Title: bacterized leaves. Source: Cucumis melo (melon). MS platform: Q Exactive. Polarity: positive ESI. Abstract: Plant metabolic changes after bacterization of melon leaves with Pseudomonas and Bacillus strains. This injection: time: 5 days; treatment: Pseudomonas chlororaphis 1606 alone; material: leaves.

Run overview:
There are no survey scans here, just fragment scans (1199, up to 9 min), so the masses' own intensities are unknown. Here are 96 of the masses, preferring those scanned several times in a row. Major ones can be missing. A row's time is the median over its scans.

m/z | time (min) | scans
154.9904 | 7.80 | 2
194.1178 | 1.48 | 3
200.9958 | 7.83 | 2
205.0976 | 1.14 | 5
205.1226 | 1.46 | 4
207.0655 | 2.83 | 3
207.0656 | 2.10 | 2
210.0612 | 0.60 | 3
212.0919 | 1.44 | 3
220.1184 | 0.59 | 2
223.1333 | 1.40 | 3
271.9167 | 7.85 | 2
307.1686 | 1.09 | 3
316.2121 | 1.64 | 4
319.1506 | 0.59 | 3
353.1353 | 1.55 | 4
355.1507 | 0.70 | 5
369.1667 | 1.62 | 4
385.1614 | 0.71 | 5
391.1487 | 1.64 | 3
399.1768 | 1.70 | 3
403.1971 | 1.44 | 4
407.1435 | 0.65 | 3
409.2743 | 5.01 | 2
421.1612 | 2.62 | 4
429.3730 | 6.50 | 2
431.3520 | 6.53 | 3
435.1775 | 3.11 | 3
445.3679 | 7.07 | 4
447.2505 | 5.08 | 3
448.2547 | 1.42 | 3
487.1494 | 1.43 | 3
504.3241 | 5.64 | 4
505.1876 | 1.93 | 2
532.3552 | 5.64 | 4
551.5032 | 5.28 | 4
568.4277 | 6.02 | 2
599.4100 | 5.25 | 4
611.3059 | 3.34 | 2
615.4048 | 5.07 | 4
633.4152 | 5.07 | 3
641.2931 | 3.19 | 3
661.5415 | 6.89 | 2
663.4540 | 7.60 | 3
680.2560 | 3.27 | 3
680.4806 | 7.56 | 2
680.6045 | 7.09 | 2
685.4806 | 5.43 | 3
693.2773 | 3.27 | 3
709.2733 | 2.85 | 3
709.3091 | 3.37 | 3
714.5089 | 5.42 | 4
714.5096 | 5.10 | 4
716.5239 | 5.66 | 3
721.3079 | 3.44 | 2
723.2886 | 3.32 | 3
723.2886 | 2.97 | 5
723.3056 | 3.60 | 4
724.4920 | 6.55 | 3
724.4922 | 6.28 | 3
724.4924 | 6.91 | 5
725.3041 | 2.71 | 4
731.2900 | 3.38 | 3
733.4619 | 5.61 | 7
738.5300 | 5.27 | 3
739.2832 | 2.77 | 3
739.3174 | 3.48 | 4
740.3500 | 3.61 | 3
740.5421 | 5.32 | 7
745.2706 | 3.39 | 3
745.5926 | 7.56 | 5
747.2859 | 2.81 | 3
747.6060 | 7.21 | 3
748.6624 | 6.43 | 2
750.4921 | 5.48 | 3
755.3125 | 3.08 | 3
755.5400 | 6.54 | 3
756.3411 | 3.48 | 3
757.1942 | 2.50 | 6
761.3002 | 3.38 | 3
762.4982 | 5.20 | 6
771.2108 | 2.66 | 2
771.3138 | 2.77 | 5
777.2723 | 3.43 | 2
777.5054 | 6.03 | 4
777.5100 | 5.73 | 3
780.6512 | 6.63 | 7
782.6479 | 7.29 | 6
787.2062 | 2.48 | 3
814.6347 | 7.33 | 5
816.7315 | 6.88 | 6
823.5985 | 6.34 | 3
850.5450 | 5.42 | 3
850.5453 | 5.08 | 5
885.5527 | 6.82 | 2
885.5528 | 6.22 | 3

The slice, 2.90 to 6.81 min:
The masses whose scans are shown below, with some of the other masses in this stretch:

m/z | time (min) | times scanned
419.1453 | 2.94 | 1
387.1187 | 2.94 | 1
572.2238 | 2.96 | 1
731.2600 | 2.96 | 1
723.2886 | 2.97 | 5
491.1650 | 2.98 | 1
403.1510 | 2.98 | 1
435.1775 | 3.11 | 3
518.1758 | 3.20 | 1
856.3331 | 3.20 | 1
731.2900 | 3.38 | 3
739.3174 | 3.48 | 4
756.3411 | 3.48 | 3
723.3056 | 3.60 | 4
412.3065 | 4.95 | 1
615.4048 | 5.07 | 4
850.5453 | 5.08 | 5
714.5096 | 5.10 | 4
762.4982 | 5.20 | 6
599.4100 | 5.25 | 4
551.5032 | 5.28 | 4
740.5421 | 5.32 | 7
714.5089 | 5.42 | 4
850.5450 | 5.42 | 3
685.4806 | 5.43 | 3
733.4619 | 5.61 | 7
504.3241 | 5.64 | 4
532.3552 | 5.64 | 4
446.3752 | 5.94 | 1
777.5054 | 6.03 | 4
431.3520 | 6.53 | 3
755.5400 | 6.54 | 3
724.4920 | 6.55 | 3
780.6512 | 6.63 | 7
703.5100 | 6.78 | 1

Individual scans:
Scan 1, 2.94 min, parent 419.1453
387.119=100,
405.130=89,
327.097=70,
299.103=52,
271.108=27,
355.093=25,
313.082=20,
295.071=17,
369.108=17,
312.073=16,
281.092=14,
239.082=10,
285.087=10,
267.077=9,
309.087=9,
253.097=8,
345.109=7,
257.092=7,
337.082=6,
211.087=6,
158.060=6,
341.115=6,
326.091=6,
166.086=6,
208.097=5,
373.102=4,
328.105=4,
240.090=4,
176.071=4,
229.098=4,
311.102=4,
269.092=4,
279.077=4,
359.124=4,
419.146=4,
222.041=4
Ion formula probably C20H23N2O8+.
Fragment ions:
- 419.146 C20H23N2O8+ (precursor)
- 405.130 C19H21N2O8+ loss of CH2
- 387.119 C19H19N2O7+ loss of CH4O
- 373.102 C18H17N2O7+ loss of C2H6O
- 369.108 C19H17N2O6+
- 355.093 C18H15N2O6+
- 345.109 C17H17N2O6+ loss of C3H6O2
- 341.115 C18H17N2O5+ loss of C2H6O3
- 337.082 C18H13N2O5+
- 327.097 C17H15N2O5+ loss of C3H8O3
- 313.082 C16H13N2O5+
- 312.073 C16H12N2O5+•
- 309.087 C17H13N2O4+
- 299.103 C16H15N2O4+
- 285.087 C15H13N2O4+
- 281.092 C16H13N2O3+
- 271.108 C15H15N2O3+
- 267.077 C15H11N2O3+
- 257.092 C14H13N2O3+
- 253.097 C15H13N2O2+
- 239.082 C14H11N2O2+
- 211.087 C13H11N2O+
- 208.097 C11H14NO3+
- 176.071 C10H10NO2+
- 166.086 C9H12NO2+
- 158.060 C10H8NO+

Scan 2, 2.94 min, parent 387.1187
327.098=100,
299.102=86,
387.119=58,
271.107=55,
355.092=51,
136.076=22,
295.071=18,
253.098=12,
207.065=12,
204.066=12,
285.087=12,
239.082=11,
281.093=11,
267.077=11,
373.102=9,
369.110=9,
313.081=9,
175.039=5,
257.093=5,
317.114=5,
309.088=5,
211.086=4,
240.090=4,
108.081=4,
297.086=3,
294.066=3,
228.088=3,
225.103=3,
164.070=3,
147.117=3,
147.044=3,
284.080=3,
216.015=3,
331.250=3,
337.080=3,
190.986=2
Losses from the precursor: CH4O to 355.092, C2H4O2 to 327.098. Ranked ion formulas (unconfirmed): C19H19N2O7+, score 0.84. Top candidate: [M+H]+ of C19H18N2O7. Assuming C19H19N2O7+: assigned product ions: 373.102 C18H17N2O7+, 369.110 C19H17N2O6+, 355.092 C18H15N2O6+, 327.098 C17H15N2O5+, 317.114 C16H17N2O5+, 309.088 C17H13N2O4+, 299.102 C16H15N2O4+, 295.071 C16H11N2O4+, 285.087 C15H13N2O4+, 281.093 C16H13N2O3+, 271.107 C15H15N2O3+, 267.077 C15H11N2O3+, 257.093 C14H13N2O3+, 253.098 C15H13N2O2+, 239.082 C14H11N2O2+, 207.065 C11H11O4+, 204.066 C11H10NO3+, 175.039 C10H7O3+, 136.076 C8H10NO+.

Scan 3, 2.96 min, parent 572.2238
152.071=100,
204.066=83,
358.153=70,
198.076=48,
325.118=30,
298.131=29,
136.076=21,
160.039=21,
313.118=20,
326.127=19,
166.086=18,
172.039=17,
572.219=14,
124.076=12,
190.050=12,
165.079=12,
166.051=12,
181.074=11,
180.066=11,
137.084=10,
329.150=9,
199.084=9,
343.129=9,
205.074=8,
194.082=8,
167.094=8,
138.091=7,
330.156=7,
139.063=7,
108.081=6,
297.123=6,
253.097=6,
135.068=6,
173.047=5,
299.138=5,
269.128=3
Low-mass fragments fit 152.071 C8H10NO2+, 136.076 C8H10NO+, 108.081 C7H10N+. Ranked ion formulas (unconfirmed): C28H34N3O10+, score 0.08.

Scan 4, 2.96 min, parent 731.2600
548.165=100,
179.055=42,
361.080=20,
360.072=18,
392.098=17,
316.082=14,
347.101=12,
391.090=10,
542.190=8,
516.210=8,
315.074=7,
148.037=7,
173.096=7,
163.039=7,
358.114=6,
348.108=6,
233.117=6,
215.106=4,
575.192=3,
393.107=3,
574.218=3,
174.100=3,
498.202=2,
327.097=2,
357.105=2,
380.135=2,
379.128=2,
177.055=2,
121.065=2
Ranked ion formulas (unconfirmed): C42H39N2O10+, score 0.12.

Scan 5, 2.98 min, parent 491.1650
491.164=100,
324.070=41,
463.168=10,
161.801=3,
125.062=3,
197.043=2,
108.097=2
Ion formula probably C27H27N2O5S+.
Fragment ions:
- 491.164 C27H27N2O5S+ (precursor)
- 463.168 C26H27N2O4S+ loss of CO
- 324.070 C18H14NO3S+
- 197.043 C13H9S+

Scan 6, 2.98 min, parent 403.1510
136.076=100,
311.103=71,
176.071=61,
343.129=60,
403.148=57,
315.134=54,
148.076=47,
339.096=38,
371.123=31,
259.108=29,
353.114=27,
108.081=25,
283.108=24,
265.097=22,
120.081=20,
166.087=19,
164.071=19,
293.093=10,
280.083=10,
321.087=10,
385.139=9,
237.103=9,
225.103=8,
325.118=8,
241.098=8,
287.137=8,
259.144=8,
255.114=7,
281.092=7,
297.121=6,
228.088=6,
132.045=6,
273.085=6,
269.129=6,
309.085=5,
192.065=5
Losses from the precursor: CH4O to 371.123, C2H4O2 to 343.129. Ranked ion formulas (unconfirmed): C20H23N2O7+, score 0.85. Top candidate: [M+H]+ of C20H22N2O7. Assuming C20H23N2O7+: fragments: 385.139 C20H21N2O6+, 371.123 C19H19N2O6+, 353.114 C19H17N2O5+, 343.129 C18H19N2O5+, 339.096 C18H15N2O5+, 325.118 C18H17N2O4+, 321.087 C18H13N2O4+, 315.134 C17H19N2O4+, 311.103 C17H15N2O4+, 293.093 C17H13N2O3+, 283.108 C16H15N2O3+, 281.092 C16H13N2O3+, 269.129 C16H17N2O2+, 265.097 C16H13N2O2+, 259.144 C15H19N2O2+, 259.108 C14H15N2O3+, 255.114 C15H15N2O2+, 241.098 C14H13N2O2+, 237.103 C15H13N2O+, 228.088 C10H14NO5+, 225.103 C14H13N2O+, 192.065 C10H10NO3+, 176.071 C10H10NO2+, 166.087 C9H12NO2+, 164.071 C9H10NO2+, 148.076 C9H10NO+, 136.076 C8H10NO+, 132.045 C8H6NO+, 120.081 C8H10N+, 108.081 C7H10N+.

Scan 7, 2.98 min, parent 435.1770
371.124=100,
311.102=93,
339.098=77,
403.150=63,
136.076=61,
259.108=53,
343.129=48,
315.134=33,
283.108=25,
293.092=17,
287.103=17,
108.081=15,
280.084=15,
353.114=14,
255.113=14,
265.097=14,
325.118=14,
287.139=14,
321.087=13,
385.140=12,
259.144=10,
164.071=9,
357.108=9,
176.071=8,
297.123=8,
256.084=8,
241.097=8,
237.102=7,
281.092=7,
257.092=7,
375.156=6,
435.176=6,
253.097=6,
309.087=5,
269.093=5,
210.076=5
Likely formula C21H26N2O8 ([M+H]+, ion C21H27N2O8+).
Fragment ions:
- 435.176 C21H27N2O8+ (precursor)
- 403.150 C20H23N2O7+ loss of CH4O
- 385.140 C20H21N2O6+
- 375.156 C19H23N2O6+ loss of C2H4O2
- 371.124 C19H19N2O6+
- 357.108 C18H17N2O6+
- 353.114 C19H17N2O5+
- 343.129 C18H19N2O5+ loss of C3H8O3
- 339.098 C18H15N2O5+
- 325.118 C18H17N2O4+
- 321.087 C18H13N2O4+
- 315.134 C17H19N2O4+
- 297.123 C17H17N2O3+
- 287.139 C16H19N2O3+
- 287.103 C15H15N2O4+
- 283.108 C16H15N2O3+
- 269.093 C15H13N2O3+
- 259.144 C15H19N2O2+
- 259.108 C14H15N2O3+
- 257.092 C14H13N2O3+
- 255.113 C15H15N2O2+
- 253.097 C15H13N2O2+
- 241.097 C14H13N2O2+
- 237.102 C15H13N2O+
- 210.076 C10H12NO4+
- 176.071 C10H10NO2+
- 164.071 C9H10NO2+
- 136.076 C8H10NO+
- 108.081 C7H10N+

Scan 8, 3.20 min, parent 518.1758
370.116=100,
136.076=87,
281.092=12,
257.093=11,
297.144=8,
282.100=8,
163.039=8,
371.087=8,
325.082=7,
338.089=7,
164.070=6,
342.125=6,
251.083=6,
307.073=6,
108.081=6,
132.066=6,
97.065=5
Low-mass fragments fit 136.076 C8H10NO+, 132.066 C5H10NO3+, 108.081 C7H10N+, 97.065 C6H9O+.

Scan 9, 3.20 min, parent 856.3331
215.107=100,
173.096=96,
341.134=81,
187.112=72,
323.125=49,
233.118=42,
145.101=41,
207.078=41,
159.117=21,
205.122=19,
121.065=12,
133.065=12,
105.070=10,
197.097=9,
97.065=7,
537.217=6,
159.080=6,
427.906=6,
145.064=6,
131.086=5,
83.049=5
Low-mass fragments fit 159.117 C12H15+, 145.101 C11H13+, 131.086 C10H11+, 105.070 C8H9+, 97.065 C6H9O+, 83.049 C5H7O+.

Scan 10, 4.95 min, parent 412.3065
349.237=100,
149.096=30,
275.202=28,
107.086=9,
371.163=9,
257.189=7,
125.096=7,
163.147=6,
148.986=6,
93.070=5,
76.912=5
Likely formula C23H38O5 ([M+NH4]+, ion C23H42NO5+).
Fragment ions:
- 349.237 C21H33O4+
- 163.147 C12H19+
- 149.096 C10H13O+
- 125.096 C8H13O+
- 107.086 C8H11+
- 93.070 C7H9+

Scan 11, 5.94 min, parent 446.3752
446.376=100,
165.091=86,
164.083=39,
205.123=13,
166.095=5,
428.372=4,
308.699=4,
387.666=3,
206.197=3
Ranked ion formulas (unconfirmed): C27H48N3O2+, score 0.48.

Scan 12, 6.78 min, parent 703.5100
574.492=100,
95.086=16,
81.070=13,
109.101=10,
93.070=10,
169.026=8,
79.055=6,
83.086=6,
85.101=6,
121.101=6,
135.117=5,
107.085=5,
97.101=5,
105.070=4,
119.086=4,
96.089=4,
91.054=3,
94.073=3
Ion formula probably C38H73NO8P+. The selected precursor is its M+1 isotope peak.

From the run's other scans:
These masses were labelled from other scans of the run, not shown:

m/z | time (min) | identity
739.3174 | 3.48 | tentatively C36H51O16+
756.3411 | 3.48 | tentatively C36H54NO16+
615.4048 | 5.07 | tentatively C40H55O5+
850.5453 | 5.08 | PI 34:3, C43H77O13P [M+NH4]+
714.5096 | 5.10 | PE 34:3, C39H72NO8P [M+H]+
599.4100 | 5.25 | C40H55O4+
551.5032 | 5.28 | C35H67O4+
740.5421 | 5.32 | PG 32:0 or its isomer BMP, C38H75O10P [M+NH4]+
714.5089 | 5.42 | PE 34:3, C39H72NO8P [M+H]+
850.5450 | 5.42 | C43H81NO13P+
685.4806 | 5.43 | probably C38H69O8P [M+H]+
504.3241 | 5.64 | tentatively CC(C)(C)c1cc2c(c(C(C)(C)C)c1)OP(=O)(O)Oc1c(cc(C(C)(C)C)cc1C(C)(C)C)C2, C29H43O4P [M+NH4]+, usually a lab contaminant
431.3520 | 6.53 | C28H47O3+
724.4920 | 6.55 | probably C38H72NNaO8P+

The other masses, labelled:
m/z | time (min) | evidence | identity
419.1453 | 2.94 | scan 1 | tentatively C20H23N2O8+
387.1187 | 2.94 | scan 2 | unlabelled
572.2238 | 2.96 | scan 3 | unlabelled
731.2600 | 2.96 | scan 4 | unlabelled
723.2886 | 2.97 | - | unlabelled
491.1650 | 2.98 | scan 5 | tentatively C27H27N2O5S+
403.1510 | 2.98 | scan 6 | unlabelled
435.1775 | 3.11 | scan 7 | probably C21H26N2O8 [M+H]+
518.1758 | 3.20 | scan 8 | unlabelled
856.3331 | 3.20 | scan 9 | unlabelled
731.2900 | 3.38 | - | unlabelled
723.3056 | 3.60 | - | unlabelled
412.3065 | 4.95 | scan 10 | probably C23H38O5 [M+NH4]+
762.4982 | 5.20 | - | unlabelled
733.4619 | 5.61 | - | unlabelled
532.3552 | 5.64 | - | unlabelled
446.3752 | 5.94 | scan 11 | unlabelled
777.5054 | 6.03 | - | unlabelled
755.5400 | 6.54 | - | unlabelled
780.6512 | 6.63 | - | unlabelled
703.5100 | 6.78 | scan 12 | perhaps an isotope peak of C38H73NO8P+